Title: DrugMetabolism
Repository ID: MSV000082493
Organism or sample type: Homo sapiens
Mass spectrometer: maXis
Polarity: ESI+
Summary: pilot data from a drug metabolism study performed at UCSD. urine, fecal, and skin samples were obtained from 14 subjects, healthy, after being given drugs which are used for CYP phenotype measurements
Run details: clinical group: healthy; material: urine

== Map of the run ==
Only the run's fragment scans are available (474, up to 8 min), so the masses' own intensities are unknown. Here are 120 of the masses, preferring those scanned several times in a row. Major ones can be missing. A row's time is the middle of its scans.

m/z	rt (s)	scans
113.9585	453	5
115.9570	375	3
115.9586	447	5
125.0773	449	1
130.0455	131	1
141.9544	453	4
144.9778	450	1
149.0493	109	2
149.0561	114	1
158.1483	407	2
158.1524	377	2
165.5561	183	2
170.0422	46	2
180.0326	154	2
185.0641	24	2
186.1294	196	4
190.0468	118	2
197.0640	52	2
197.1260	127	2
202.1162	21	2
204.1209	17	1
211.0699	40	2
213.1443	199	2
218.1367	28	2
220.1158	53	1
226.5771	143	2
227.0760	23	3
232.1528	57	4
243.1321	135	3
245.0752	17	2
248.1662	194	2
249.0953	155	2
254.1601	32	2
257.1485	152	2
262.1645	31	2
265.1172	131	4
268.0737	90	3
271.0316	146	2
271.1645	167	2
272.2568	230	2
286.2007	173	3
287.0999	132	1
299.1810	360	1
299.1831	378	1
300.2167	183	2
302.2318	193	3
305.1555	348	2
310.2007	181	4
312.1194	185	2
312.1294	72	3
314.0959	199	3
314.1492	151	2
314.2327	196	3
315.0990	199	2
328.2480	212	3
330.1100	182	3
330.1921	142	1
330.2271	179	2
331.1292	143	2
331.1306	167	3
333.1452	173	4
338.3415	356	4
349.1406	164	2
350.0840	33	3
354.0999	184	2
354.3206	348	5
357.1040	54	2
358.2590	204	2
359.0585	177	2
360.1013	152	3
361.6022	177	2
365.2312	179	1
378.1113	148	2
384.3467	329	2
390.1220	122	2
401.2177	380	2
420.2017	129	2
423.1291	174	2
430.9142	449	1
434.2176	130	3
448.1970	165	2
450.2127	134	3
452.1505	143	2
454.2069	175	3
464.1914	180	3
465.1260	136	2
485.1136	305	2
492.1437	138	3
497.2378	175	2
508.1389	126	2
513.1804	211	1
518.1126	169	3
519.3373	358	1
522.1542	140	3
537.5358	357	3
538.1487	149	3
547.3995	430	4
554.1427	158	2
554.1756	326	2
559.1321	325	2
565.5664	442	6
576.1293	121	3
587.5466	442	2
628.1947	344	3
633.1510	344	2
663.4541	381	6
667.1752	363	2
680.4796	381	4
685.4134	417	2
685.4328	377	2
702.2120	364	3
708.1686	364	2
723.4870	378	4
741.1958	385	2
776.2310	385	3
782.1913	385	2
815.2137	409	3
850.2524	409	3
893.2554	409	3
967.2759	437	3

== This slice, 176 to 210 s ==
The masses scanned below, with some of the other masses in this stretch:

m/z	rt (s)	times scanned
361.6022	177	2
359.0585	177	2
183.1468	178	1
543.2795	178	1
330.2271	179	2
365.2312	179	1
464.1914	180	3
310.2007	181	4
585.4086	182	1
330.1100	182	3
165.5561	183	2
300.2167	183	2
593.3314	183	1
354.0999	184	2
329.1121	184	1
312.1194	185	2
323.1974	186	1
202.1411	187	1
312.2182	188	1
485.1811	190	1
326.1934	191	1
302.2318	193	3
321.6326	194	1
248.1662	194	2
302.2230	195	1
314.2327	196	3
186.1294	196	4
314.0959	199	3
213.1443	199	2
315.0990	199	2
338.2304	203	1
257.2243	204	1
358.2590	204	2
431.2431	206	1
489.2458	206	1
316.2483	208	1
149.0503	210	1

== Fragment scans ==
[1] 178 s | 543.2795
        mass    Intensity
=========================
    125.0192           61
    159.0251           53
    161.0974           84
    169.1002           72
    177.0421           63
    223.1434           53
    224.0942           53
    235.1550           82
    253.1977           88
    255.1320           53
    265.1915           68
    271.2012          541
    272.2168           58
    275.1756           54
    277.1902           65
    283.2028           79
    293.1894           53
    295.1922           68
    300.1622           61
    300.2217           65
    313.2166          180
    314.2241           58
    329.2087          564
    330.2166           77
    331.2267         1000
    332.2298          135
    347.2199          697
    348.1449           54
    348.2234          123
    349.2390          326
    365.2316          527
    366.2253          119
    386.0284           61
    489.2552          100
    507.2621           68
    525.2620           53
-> C27H43O11+; most likely C27H42O11 as [M+H]+. No structure assigned. Class: Steroids and steroid derivatives.
Peak formulas, by exact mass: 169.1002 = C13H13+ | 235.1550 = C11H23O5+ | 265.1915 = C20H25+ | 275.1756 = C21H23+ | 283.2028 = C20H27O+ | 293.1894 = C21H25O+ | 295.1922 = C17H27O4+ | 313.2166 = C21H29O2+ | 329.2087 = C21H29O3+ | 331.2267 = C21H31O3+ | 347.2199 = C21H31O4+ | 349.2390 = C21H33O4+ | 365.2316 = C21H33O5+ | 525.2620 = C27H41O10+ (H2O lost)
Structure candidates for C27H42O11 [M+H]+, most likely first: CC12CCC(OC3OC(C(=O)O)C(O)C(O)C3O)CC1CCC1C2C(=O)CC2(C)C1CCC2(O)C(O)CO (0.15) | Cortolone-3-glucuronide, CC12CC(OC3OC(C(=O)O)C(O)C(O)C3O)CCC1CCC1C2C(=O)CC2(C)C1CCC2(O)C(O)CO (0.10) | CC12CCC(O)CC1CCC1C2C(O)CC2(C)C1CCC2(O)C(=O)COC1OC(C(=O)O)C(O)C(O)C1O (0.04) | something else (0.71)

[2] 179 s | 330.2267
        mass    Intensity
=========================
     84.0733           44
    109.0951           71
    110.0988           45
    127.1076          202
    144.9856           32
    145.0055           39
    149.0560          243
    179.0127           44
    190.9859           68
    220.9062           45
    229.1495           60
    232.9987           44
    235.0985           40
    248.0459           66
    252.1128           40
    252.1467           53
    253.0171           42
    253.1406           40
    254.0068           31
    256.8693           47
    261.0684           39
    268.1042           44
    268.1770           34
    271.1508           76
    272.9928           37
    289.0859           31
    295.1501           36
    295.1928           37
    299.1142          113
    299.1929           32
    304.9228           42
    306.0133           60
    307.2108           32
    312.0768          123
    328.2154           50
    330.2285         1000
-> The ion is C17H32NO5+. A better scan would help confirm this.

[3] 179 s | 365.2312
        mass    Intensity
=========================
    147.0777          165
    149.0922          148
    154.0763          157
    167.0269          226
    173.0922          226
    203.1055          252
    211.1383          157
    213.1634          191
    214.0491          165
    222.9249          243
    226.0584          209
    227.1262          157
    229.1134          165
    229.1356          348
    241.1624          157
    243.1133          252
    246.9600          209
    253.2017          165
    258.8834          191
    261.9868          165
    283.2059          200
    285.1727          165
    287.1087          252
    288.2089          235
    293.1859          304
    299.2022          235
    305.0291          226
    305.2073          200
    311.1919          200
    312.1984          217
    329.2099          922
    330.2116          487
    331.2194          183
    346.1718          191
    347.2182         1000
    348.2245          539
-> The ion is C21H33O5+.

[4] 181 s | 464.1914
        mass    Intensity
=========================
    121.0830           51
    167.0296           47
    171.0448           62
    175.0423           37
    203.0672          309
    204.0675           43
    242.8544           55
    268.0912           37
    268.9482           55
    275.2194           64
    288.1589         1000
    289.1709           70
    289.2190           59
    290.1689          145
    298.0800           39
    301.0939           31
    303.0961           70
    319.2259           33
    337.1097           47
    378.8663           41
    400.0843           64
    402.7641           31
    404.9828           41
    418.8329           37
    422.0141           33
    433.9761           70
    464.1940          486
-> C23H30NO9+; most likely C23H29NO9 as [M+H]+. No structure assigned. A better scan would help confirm this.
Peak formulas, by exact mass: 171.0448 = C11H7O2+ | 288.1589 = C17H22NO3+ | 464.1940 = C23H30NO9+ (precursor)
Structure candidates for C23H29NO9 [M+H]+, most likely first: COc1cc(C=CC=CC(=O)N2CCCCC2)ccc1OC1OC(C(=O)O)C(O)C(O)C1O (in silico) (0.19) | COc1ccc(C=CC=CC(=O)N2CCCCC2)cc1OC1OC(C(=O)O)C(O)C(O)C1O (in silico) (0.03) | something else (0.78)

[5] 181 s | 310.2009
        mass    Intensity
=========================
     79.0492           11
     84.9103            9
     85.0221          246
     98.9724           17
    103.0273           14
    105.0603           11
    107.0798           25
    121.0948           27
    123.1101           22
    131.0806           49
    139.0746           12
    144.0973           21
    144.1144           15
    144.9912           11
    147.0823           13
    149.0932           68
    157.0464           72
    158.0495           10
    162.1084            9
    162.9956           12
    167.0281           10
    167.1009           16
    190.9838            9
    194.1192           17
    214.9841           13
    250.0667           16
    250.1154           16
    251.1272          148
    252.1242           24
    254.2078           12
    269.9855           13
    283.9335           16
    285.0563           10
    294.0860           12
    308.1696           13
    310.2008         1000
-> The ion is C17H28NO4+.

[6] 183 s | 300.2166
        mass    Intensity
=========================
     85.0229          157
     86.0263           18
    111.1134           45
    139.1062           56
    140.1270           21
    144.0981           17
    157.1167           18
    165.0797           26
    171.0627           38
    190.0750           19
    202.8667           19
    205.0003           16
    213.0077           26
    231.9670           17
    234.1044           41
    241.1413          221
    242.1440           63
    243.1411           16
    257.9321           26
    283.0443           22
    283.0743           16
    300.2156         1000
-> The ion is C16H30NO4+.

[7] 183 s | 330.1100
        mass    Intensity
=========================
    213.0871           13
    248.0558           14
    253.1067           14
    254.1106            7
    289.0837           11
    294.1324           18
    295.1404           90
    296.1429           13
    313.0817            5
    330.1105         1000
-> Tentative composition C16H17ClN5O+.
Peak formulas, by exact mass: 248.0558 = C12H11ClN3O+ (C4H6N2 lost) | 253.1067 = C14H13N4O+ (C2H4ClN lost) | 289.0837 = C14H14ClN4O+ (C2H3N lost) | 294.1324 = C16H16N5O+ (HCl lost) | 313.0817 = C16H14ClN4O+ (NH3 lost) | 330.1105 = C16H17ClN5O+ (precursor)

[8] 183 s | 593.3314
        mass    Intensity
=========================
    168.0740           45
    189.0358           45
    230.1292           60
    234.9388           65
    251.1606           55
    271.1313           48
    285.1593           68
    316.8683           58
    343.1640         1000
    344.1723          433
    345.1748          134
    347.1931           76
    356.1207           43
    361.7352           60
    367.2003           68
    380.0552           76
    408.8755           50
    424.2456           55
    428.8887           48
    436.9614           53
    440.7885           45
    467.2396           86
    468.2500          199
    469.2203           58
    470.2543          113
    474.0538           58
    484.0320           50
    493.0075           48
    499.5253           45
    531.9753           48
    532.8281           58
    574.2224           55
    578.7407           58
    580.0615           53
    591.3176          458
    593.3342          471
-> C33H45N4O6+; most likely C33H44N4O6 as [M+H]+. No structure assigned. A better scan would help confirm this.
Peak formulas, by exact mass: 271.1313 = C17H19O3+ | 285.1593 = C17H21N2O2+ | 343.1640 = C19H23N2O4+ | 344.1723 = C22H22N3O+ | 356.1207 = C18H18N3O5+ | 467.2396 = C28H35O6+ | 593.3342 = C33H45N4O6+ (precursor)
Structure candidates for C33H44N4O6 [M+H]+, most likely first: CCC1=C(C)C(=O)NC1CC1=NC(=Cc2[nH]c(CC3NC(=O)C(CC)C3C)c(C)c2CCC(=O)O)C(CCC(=O)O)=C1C (in silico) (0.10) | CCC=C(C)C(Cc1[nH]c(C=C2N=C(CC3NC(=O)C(C)=C3CC)C(C)=C2CCC(=O)O)c(CCC(=O)O)c1C)NC=O (0.03) | something else (0.87)

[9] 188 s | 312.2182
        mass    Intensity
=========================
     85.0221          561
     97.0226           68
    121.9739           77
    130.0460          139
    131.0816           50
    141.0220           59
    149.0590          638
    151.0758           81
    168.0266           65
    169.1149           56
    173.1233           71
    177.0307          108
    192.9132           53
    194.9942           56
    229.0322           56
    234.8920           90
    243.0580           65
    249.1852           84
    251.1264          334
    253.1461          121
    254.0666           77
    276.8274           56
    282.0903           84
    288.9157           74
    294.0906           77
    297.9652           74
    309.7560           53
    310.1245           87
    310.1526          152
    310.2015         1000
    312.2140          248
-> Tentative composition C17H30NO4+. A better scan would help confirm this.

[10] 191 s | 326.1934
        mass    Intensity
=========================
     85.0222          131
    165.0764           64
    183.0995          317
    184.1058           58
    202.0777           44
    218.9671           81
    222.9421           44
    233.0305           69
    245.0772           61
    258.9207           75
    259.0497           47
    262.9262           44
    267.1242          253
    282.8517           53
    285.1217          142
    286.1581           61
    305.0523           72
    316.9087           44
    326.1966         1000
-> Tentative composition C17H28NO5+. A better scan would help confirm this.

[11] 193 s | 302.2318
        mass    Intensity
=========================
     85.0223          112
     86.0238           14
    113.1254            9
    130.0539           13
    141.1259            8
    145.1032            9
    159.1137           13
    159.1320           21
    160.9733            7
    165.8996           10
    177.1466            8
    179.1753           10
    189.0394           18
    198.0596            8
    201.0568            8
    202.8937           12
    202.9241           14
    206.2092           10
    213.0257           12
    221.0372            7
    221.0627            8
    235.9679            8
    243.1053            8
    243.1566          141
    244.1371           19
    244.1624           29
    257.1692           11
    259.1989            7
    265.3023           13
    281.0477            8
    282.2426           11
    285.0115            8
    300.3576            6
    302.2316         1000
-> The ion is C16H32NO4+. A better scan would help confirm this.

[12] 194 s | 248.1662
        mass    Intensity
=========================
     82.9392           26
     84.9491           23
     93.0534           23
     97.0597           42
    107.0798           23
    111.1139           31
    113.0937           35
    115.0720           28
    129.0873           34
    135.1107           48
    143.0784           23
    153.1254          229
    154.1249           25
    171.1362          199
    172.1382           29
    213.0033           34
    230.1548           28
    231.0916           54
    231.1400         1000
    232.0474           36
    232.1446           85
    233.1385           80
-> Tentative composition C12H26NO2S+. This ion alone may not settle the call.
Peak formulas, by exact mass: 153.1254 = C10H17O+ | 171.1362 = C10H19O2+ (C2H7NS lost) | 231.1400 = C12H23O2S+ (NH3 lost)

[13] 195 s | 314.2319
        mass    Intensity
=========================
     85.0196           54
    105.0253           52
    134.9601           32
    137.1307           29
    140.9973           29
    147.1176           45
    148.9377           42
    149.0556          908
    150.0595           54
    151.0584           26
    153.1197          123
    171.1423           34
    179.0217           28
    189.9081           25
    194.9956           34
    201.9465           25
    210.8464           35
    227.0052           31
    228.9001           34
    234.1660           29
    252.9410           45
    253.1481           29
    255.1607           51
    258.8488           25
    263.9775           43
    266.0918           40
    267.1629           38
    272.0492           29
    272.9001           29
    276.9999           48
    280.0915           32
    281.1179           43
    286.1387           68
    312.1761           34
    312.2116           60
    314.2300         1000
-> The ion is C17H32NO4+. A better scan would help confirm this.

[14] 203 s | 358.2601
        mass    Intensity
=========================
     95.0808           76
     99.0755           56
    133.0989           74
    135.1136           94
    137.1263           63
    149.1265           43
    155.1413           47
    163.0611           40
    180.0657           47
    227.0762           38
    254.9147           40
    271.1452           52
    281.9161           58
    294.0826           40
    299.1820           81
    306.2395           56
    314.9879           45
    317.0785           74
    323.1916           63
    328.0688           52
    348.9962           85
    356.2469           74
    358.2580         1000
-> Tentative composition C19H36NO5+. A better scan would help confirm this.

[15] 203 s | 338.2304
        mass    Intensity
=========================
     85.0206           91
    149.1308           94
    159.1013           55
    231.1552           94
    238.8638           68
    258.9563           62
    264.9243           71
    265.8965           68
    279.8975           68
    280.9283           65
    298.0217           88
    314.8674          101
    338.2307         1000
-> Tentative composition C19H32NO4+. A better scan would help confirm this.

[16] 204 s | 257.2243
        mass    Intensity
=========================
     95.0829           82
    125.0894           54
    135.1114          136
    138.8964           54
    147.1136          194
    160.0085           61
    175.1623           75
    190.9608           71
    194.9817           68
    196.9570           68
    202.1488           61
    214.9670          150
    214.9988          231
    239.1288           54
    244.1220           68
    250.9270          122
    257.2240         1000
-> Tentative composition C19H29+. A better scan would help confirm this.

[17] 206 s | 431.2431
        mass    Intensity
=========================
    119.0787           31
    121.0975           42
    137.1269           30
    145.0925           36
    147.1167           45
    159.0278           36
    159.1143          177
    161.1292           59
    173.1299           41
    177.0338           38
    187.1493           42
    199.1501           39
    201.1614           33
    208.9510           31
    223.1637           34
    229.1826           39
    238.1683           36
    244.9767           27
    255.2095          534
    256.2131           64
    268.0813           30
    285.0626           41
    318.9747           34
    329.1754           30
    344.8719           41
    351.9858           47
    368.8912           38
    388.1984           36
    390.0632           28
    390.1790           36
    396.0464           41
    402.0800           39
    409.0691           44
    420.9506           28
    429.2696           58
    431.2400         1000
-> Tentative composition C25H35O6+.
Peak formulas, by exact mass: 147.1167 = C11H15+ | 159.0278 = C6H7O5+ | 173.1299 = C13H17+ | 201.1614 = C15H21+ | 255.2095 = C19H27+ | 329.1754 = C20H25O4+ | 431.2400 = C25H35O6+ (precursor)

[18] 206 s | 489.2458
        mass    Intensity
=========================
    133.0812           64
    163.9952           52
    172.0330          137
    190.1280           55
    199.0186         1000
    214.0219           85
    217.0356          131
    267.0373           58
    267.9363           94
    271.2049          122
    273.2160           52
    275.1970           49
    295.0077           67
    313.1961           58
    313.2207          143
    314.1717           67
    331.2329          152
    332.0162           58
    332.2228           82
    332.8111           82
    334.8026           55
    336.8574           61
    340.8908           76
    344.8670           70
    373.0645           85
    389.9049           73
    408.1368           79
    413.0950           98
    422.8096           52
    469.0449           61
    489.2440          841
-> [M+Na]+ of C25H38O8; a weak lead is Androsterone glucuronide, CC12CCC3C(CCC4CC(OC5OC(C(=O)O)C(O)C(O)C5O)CCC43C)C1CCC2=O or something close to it.
Peak formulas, by exact mass: 217.0356 = C8H9O7+ | 273.2160 = C17H30NaO+ | 489.2440 = C25H38NaO8+ (precursor)
Structure candidates for C25H38O8 [M+Na]+, most likely first: Androsterone glucuronide, CC12CCC3C(CCC4CC(OC5OC(C(=O)O)C(O)C(O)C5O)CCC43C)C1CCC2=O (0.38) | something else (0.62)

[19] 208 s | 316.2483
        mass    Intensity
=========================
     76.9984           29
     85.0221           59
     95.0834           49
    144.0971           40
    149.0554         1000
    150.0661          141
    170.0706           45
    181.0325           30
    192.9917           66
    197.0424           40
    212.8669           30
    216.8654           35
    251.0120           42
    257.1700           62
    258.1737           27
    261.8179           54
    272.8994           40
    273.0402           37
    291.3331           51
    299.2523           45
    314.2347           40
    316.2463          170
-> The ion is C17H34NO4+. A better scan would help confirm this. Some main peaks are unassigned, so the spectrum may be mixed.

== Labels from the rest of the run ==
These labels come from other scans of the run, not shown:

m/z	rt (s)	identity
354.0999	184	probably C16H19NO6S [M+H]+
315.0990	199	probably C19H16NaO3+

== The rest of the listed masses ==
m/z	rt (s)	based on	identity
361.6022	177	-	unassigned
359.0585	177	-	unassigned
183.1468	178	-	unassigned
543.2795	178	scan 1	probably C27H42O11 [M+H]+
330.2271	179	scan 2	probably C17H32NO5+
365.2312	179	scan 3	probably C21H33O5+
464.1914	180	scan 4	probably C23H29NO9 [M+H]+
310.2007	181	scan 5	probably C17H28NO4+
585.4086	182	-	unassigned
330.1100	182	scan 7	tentatively C16H17ClN5O+
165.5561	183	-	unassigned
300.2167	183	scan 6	probably C16H30NO4+
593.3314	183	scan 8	probably C33H44N4O6 [M+H]+
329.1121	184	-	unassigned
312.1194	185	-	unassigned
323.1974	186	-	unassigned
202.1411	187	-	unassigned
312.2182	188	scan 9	tentatively C17H30NO4+
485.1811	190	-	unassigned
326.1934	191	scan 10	tentatively C17H28NO5+
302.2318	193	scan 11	probably C16H32NO4+
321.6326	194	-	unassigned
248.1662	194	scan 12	tentatively C12H26NO2S+
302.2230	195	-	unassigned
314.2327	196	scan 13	probably C17H32NO4+
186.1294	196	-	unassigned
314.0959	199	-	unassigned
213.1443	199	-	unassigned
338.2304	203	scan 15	tentatively C19H32NO4+
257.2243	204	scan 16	tentatively C19H29+
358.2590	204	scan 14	tentatively C19H36NO5+
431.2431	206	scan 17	tentatively C25H35O6+
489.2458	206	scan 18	tentatively Androsterone glucuronide or an isomer, C25H38O8 [M+Na]+
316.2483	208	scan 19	probably C17H34NO4+ (the spectrum may be mixed)
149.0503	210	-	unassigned